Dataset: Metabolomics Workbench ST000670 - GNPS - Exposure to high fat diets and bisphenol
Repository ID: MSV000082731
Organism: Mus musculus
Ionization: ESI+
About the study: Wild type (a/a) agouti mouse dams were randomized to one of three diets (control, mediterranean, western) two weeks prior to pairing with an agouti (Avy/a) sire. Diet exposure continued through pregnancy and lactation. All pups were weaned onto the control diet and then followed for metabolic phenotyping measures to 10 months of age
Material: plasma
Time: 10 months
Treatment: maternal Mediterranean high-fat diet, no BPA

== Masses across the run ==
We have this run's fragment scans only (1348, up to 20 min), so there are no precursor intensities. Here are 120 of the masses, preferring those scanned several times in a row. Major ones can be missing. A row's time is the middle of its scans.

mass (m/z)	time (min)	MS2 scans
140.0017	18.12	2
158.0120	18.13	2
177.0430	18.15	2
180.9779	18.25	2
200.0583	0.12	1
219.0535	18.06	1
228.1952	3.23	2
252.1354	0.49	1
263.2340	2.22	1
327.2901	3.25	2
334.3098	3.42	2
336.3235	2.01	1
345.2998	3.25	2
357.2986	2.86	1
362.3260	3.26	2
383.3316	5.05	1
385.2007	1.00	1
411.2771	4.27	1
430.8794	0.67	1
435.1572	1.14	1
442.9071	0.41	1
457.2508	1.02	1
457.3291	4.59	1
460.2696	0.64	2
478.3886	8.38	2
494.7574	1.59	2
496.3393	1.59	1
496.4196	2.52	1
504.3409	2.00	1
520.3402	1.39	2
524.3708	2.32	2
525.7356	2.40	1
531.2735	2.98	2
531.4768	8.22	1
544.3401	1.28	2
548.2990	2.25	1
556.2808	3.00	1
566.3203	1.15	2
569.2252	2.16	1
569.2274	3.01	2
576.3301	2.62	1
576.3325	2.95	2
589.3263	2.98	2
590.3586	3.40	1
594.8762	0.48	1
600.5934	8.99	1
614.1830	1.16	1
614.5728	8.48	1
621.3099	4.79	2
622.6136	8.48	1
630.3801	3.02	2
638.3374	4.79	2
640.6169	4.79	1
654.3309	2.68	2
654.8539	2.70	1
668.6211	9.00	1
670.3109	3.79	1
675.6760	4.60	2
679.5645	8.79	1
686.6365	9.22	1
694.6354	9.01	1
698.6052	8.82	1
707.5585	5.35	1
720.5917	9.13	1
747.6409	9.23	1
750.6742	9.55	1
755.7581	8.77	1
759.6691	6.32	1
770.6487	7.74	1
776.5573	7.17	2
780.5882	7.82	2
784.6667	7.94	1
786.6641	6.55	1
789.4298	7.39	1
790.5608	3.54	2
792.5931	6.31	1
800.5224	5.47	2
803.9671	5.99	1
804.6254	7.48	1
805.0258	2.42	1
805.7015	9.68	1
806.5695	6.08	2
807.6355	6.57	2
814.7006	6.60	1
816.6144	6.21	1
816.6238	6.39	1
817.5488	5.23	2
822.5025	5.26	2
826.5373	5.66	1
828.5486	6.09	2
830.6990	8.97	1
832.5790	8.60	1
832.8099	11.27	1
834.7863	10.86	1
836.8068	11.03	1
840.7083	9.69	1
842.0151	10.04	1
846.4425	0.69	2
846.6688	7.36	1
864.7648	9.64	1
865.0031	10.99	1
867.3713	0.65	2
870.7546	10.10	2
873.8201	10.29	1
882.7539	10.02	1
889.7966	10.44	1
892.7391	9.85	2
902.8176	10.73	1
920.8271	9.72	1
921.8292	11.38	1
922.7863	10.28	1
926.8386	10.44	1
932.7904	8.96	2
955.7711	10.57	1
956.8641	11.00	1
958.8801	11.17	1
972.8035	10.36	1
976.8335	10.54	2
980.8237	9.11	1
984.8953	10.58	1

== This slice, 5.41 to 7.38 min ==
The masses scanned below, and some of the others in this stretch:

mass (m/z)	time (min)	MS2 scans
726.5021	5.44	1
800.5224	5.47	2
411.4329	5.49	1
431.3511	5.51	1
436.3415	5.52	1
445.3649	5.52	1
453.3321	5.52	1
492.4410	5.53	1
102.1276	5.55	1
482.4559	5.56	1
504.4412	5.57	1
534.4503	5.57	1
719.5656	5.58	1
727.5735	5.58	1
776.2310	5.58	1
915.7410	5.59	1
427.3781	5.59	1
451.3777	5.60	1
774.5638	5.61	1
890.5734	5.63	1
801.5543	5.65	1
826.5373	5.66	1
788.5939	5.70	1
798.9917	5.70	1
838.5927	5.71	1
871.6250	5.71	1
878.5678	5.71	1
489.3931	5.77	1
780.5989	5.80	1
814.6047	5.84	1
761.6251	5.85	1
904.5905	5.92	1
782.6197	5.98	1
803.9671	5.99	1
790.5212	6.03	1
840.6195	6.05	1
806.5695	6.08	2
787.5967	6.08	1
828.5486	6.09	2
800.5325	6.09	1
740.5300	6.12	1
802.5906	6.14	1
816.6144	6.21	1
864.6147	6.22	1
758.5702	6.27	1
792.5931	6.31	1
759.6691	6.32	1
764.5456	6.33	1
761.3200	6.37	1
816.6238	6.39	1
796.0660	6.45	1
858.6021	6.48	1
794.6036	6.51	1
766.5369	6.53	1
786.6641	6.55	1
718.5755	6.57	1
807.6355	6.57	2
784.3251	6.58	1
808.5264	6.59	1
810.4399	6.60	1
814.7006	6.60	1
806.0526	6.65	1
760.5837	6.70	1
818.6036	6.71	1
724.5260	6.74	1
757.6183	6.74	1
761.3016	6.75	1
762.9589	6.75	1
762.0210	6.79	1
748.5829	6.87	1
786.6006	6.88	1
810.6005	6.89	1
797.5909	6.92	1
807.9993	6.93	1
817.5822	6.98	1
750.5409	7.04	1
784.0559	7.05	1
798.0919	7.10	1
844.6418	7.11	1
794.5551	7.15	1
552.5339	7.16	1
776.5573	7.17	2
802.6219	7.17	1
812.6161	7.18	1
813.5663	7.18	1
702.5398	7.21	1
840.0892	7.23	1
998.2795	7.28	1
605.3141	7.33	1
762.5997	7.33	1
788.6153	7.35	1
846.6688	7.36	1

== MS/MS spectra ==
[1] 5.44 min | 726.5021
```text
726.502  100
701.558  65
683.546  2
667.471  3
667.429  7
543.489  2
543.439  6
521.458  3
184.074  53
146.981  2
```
Ion formula probably C38H74NNaO8P+. Another ion of the same compound would help confirm this.

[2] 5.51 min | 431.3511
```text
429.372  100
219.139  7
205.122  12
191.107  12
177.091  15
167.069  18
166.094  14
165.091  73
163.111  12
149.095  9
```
Ion formula probably C28H47O3+. This scan alone may not settle the call. (p = 0.70).
Fragment ions: m/z 149.095 C10H13O+; m/z 165.091 C10H13O2+; m/z 167.069 C9H11O3+; m/z 177.091 C11H13O2+; m/z 191.107 C12H15O2+; m/z 205.122 C13H17O2+; m/z 219.139 C14H19O2+

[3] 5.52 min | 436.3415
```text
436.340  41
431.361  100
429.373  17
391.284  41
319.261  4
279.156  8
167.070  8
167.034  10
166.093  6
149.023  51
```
Ion formula probably C26H46NO4+.

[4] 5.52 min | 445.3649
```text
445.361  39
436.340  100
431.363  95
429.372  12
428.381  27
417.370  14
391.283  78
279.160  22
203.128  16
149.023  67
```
Ion formula probably C29H49O3+. The call may need more than this one scan. Much of the strong signal is not assigned to this ion.

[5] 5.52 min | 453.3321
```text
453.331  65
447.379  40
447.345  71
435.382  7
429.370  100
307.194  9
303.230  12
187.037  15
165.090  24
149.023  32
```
Ion formula probably C28H46NaO3+. Another ion of the same compound would help confirm this. Much of the strong signal is not assigned to this ion.

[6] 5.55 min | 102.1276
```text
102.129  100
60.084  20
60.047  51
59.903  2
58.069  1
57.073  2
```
Ion formula probably C6H16N+.

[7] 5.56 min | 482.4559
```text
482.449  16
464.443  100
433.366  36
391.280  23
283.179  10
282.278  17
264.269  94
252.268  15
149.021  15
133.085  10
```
Cer 18:1;O2/12:0, C30H59NO3, [M+H]+; ceramide by its class-specific fragments.
Fragment ions: m/z 252.268 C17H34N+; m/z 264.269 C18H34N+; m/z 282.278 C18H36NO+

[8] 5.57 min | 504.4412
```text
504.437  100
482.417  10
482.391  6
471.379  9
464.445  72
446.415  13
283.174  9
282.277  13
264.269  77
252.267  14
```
Elutes with scan 7, and the two masses fit one molecule, C30H59NO3, as [M+H]+ there and [M+Na]+ here. Probably Cer 30:1;O2, C30H59NO3, as [M+Na]+. Another ion of the same compound would help confirm this. (p = 0.82).
Fragment ions: m/z 264.269 C18H34N+; m/z 446.415 C30H54O2+•; m/z 504.437 C30H59NNaO3+ (precursor)

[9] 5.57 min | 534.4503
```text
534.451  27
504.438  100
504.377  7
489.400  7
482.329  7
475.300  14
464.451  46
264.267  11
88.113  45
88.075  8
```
Ion formula probably C33H60NO4+. This scan alone may not settle the call. (p = 0.70).
Fragment ions: m/z 88.075 C4H10NO+; m/z 88.113 C5H14N+; m/z 264.267 C18H34N+; m/z 504.438 C32H58NO3+; m/z 534.451 C33H60NO4+ (precursor)

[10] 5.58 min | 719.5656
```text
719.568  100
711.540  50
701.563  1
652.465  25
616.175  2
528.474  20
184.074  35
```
Ion formula probably C39H80N2O7P+. This scan alone may not settle the call.

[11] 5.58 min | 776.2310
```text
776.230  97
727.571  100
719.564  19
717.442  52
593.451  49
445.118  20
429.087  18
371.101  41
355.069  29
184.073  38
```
Reads as siloxane background ion. This scan alone may not settle the call. (p = 0.93)

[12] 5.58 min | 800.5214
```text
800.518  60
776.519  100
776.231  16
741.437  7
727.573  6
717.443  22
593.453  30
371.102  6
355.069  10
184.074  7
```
Ion formula probably C44H76NNaO8P+. This scan alone may not settle the call.

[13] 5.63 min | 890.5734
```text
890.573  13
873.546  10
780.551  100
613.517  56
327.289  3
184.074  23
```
Ion formula C46H85NO13P+; adduct and structure open. (p = 0.95).
Fragment ions: m/z 184.074 C5H15NO4P+; m/z 613.517 C40H69O4+; m/z 873.546 C46H82O13P+; m/z 890.573 C46H85NO13P+ (precursor)

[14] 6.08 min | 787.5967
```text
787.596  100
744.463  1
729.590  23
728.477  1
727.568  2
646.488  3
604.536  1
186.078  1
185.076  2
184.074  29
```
Ion formula probably C43H84N2O8P+. Another ion of the same compound would help confirm this. (p = 0.65).
Fragment ions: m/z 184.074 C5H15NO4P+; m/z 727.568 C42H80O7P+; m/z 729.590 C41H82N2O6P+; m/z 787.596 C43H84N2O8P+ (precursor)

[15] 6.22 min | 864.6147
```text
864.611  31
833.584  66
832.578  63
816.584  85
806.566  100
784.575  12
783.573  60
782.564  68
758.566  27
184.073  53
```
Ion formula probably C49H87NO9P+.

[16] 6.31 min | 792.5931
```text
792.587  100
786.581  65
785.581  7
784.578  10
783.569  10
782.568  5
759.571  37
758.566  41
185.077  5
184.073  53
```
[M+H]+ of PC O-38:6, C46H82NO7P (rule-based lipid annotation).
Fragment ions: m/z 184.073 C5H15NO4P+; m/z 758.566 C46H79O6P+•; m/z 792.587 C46H83NO7P+ (precursor)

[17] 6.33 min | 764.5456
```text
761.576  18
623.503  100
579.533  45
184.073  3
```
[M+H]+ of PS 34:0, C40H78NO10P (rule-based lipid annotation).
Fragment ions: m/z 579.533 C37H71O4+; m/z 623.503 C34H72O7P+

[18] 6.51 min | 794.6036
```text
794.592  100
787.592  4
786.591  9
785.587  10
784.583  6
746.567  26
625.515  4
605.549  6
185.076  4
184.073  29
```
[M+H]+ of PC O-38:5, C46H84NO7P (rule-based lipid annotation).
Fragment ions: m/z 184.073 C5H15NO4P+; m/z 605.549 C39H73O4+

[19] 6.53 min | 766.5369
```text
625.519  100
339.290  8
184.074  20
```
Ion formula C43H77NO8P+; adduct and structure open. (p = 1.00). Likely class: Glycerophospholipids.
Fragment ions: m/z 184.074 C5H15NO4P+; m/z 339.290 C21H39O3+; m/z 625.519 C41H69O4+

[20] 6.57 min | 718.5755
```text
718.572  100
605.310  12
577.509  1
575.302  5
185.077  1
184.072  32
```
Level 3: PC O-32:1 | C40H80NO7P | [M+H]+.
Fragment ions: m/z 184.072 C5H15NO4P+; m/z 718.572 C40H81NO7P+ (precursor)

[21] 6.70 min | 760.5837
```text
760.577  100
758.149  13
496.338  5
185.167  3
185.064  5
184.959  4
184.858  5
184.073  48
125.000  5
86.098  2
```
Level 3: PC 34:1 | C42H82NO8P | [M+H]+.
Fragment ions: m/z 125.000 C2H6O4P+; m/z 184.073 C5H15NO4P+; m/z 496.338 C24H51NO7P+; m/z 760.577 C42H83NO8P+ (precursor)

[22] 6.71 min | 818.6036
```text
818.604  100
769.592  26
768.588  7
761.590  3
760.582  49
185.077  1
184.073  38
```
ether phosphatidylcholine; PC O-40:7; C48H84NO7P; [M+H]+.
Fragment ions: m/z 184.073 C5H15NO4P+; m/z 761.590 C46H82O6P+; m/z 768.588 C44H83NO7P+; m/z 818.604 C48H85NO7P+ (precursor)

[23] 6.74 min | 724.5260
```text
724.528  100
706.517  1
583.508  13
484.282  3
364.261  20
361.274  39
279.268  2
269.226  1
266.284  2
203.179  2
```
Ion formula C41H75NO7P+; adduct and structure open. (p = 1.00). Likely class: Glycerophospholipids.
Fragment ions: m/z 203.179 C15H23+; m/z 266.284 C18H36N+; m/z 279.268 C19H35O+; m/z 361.274 C23H37O3+; m/z 484.282 C25H43NO6P+; m/z 583.508 C39H67O3+; m/z 724.528 C41H75NO7P+ (precursor)

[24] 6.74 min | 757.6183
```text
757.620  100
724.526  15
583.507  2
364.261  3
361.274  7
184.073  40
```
Fragments are those of a sphingomyelin. Mass fits SM 38:2;O2, C43H85N2O6P, as [M+H]+.
Fragment ions: m/z 184.073 C5H15NO4P+; m/z 361.274 C23H37O3+; m/z 364.261 C18H39NO4P+; m/z 757.620 C43H86N2O6P+ (precursor)

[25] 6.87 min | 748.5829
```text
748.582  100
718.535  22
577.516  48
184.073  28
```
PC 33:0, C41H82NO8P, [M+H]+; phosphatidylcholine by its class-specific fragments.
Fragment ions: m/z 184.073 C5H15NO4P+; m/z 577.516 C37H69O4+; m/z 718.535 C39H77NO8P+; m/z 748.582 C41H83NO8P+ (precursor)

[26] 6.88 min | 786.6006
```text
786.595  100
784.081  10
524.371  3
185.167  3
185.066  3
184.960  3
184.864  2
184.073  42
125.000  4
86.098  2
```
Level 3: PC 36:2 | C44H84NO8P | [M+H]+.
Fragment ions: m/z 125.000 C2H6O4P+; m/z 184.073 C5H15NO4P+; m/z 524.371 C26H55NO7P+; m/z 786.595 C44H85NO8P+ (precursor)

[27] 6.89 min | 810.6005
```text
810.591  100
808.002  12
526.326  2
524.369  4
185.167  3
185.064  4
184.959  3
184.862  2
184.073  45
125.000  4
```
Fragments are those of a phosphatidylcholine. Mass fits PC 38:4, C46H84NO8P, as [M+H]+.
Fragment ions: m/z 125.000 C2H6O4P+; m/z 184.073 C5H15NO4P+; m/z 524.369 C26H55NO7P+; m/z 810.591 C46H85NO8P+ (precursor)

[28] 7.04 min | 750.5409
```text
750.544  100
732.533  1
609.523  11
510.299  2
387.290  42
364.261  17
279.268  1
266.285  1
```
Ion formula C43H77NO7P+; adduct and structure open. (p = 1.00). Likely class: Glycerophospholipids.
Fragment ions: m/z 387.290 C25H39O3+; m/z 510.299 C27H45NO6P+; m/z 750.544 C43H77NO7P+ (precursor)

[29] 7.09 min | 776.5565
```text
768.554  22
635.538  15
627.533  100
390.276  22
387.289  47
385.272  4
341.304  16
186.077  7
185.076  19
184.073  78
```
Ion formula C45H79NO7P+; adduct and structure open. (p = 0.99). Likely class: Glycerophospholipids.
Fragment ions: m/z 184.073 C5H15NO4P+; m/z 341.304 C21H41O3+; m/z 387.289 C25H39O3+; m/z 390.276 C20H41NO4P+; m/z 627.533 C41H71O4+

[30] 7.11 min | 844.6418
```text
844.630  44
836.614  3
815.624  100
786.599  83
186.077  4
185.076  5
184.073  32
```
Ion formula probably C47H91NO9P+. (p = 0.58).
Fragment ions: m/z 184.073 C5H15NO4P+; m/z 786.599 C44H85NO8P+

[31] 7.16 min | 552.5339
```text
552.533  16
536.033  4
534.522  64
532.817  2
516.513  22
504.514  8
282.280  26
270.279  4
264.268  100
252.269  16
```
[M+H]+ of Cer 18:1;O2/17:0, C35H69NO3 (rule-based lipid annotation). Double-bond positions are not determined.
Fragment ions: m/z 252.269 C17H34N+; m/z 264.268 C18H34N+; m/z 282.280 C18H36NO+; m/z 504.514 C34H66NO+; m/z 516.513 C35H66NO+; m/z 534.522 C35H68NO2+; m/z 552.533 C35H70NO3+ (precursor)

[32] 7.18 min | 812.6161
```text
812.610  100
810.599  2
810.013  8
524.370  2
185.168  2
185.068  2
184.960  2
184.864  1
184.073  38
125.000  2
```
Lipid: PC 38:3 (C46H86NO8P, [M+H]+).
Fragment ions: m/z 125.000 C2H6O4P+; m/z 184.073 C5H15NO4P+; m/z 524.370 C26H55NO7P+; m/z 812.610 C46H87NO8P+ (precursor)

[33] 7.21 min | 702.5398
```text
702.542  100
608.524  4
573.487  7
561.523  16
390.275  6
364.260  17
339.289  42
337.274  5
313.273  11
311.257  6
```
Likely formula C39H76NO7P ([M+H]+, ion C39H77NO7P+). (p = 0.99). Likely class: Glycerophospholipids.
Fragment ions: m/z 311.257 C19H35O3+; m/z 313.273 C19H37O3+; m/z 337.274 C21H37O3+; m/z 339.289 C21H39O3+; m/z 364.260 C18H39NO4P+; m/z 390.275 C20H41NO4P+; m/z 561.523 C37H69O3+; m/z 573.487 C37H65O4+; m/z 702.542 C39H77NO7P+ (precursor)

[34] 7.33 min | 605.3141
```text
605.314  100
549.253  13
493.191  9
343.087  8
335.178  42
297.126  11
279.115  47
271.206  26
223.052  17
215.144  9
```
C33H50O6P2, [M+H]+: Bis (2,4-di-tert-butylphenyl) pentaerythritol diphosphite or an isomer (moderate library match). CC(C)(C)c1ccc(OP2OCC3(CO2)COP(Oc2ccc(C(C)(C)C)cc2C(C)(C)C)OC3)c(C(C)(C)C)c1.
Fragment ions: m/z 215.144 C15H19O+; m/z 223.052 C11H12O3P+; m/z 271.206 C19H27O+; m/z 335.178 C19H28O3P+; m/z 605.314 C33H51O6P2+ (precursor)

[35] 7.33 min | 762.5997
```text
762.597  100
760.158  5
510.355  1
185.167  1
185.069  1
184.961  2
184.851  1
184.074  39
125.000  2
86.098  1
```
PC 34:0, C42H84NO8P, [M+H]+; phosphatidylcholine by its class-specific fragments.
Fragment ions: m/z 125.000 C2H6O4P+; m/z 184.074 C5H15NO4P+; m/z 762.597 C42H85NO8P+ (precursor)

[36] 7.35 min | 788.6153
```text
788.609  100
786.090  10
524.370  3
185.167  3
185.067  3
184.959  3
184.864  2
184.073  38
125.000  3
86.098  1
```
Level 3: PC 36:1 | C44H86NO8P | [M+H]+.
Fragment ions: m/z 125.000 C2H6O4P+; m/z 184.073 C5H15NO4P+; m/z 524.370 C26H55NO7P+; m/z 788.609 C44H87NO8P+ (precursor)

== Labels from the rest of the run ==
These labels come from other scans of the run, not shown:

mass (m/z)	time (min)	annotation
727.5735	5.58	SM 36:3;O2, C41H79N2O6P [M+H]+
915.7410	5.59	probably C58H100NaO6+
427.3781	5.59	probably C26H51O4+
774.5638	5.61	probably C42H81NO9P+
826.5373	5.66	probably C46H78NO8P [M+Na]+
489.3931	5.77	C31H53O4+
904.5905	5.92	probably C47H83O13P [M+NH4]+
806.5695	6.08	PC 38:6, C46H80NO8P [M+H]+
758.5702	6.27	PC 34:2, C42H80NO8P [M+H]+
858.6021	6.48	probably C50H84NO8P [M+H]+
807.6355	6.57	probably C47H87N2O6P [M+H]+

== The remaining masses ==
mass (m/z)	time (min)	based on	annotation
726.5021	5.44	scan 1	tentatively C38H74NNaO8P+
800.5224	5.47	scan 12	tentatively C44H76NNaO8P+
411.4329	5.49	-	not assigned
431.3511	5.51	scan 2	tentatively C28H47O3+
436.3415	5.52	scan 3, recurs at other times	tentatively C26H46NO4+ (perhaps background, or a peak's tail)
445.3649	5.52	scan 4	tentatively C29H49O3+ (the spectrum may be mixed)
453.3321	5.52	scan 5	tentatively C28H46NaO3+ (the spectrum may be mixed)
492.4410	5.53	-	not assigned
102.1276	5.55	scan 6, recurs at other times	tentatively C6H16N+ (perhaps background, or a peak's tail)
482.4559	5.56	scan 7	Cer 18:1;O2/12:0, C30H59NO3 [M+H]+
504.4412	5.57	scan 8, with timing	probably [M+Na]+ of the molecule that gives 482.4559 (Cer 18:1;O2/12:0)
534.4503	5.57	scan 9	tentatively C33H60NO4+
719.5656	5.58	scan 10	tentatively C39H80N2O7P+
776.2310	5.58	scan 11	probably a siloxane background ion
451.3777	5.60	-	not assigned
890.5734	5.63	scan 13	C46H85NO13P+
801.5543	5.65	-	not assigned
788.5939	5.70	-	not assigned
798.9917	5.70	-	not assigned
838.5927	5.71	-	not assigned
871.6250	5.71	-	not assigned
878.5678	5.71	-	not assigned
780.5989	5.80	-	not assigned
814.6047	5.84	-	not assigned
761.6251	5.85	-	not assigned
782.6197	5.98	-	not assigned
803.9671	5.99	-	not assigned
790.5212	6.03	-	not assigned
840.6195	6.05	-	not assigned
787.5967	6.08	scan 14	tentatively C43H84N2O8P+
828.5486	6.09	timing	probably [M+Na]+ of the molecule that gives 806.5695 (PC 38:6)
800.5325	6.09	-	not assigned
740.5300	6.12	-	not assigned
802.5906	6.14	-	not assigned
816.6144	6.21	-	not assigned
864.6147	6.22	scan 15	tentatively C49H87NO9P+
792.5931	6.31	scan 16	PC O-38:6, C46H82NO7P [M+H]+
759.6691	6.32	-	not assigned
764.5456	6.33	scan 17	PS 34:0, C40H78NO10P [M+H]+
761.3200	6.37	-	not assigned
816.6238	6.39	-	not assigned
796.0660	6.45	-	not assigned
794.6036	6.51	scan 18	PC O-38:5, C46H84NO7P [M+H]+
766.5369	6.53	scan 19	C43H77NO8P+
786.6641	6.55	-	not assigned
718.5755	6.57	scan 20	PC O-32:1, C40H80NO7P [M+H]+
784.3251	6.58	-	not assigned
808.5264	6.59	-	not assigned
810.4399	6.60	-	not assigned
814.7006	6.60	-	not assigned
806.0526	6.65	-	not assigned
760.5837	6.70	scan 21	PC 34:1, C42H82NO8P [M+H]+
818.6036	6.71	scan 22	PC O-40:7, C48H84NO7P [M+H]+
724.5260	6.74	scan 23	C41H75NO7P+
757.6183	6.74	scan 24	SM 38:2;O2, C43H85N2O6P [M+H]+
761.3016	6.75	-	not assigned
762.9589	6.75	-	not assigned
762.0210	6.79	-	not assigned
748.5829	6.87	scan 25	PC 33:0, C41H82NO8P [M+H]+
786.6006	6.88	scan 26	PC 36:2, C44H84NO8P [M+H]+
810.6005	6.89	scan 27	PC 38:4, C46H84NO8P [M+H]+
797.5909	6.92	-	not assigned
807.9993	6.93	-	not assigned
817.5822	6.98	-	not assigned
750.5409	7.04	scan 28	C43H77NO7P+
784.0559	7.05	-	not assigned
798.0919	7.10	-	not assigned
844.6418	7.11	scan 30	tentatively C47H91NO9P+
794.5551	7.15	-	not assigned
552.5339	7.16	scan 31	Cer 18:1;O2/17:0, C35H69NO3 [M+H]+
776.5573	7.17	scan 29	C45H79NO7P+
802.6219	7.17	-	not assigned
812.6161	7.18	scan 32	PC 38:3, C46H86NO8P [M+H]+
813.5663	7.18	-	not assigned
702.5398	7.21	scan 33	probably C39H76NO7P [M+H]+
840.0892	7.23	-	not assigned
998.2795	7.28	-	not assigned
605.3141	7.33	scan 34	tentatively Bis (2,4-di-tert-butylphenyl) pentaerythritol diphosphite or an isomer, C33H50O6P2 [M+H]+, usually a lab contaminant
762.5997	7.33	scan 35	PC 34:0, C42H84NO8P [M+H]+
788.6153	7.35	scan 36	PC 36:1, C44H86NO8P [M+H]+
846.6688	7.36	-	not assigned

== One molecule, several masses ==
- At 5.56 min, 2 masses probably come from one molecule, Cer 18:1;O2/12:0 (C30H59NO3): 482.4559 [M+H]+ and 504.4412 [M+Na]+.
- At 6.08 min, 2 masses probably come from one molecule, PC 38:6 (C46H80NO8P): 806.5695 [M+H]+ and 828.5486 [M+Na]+.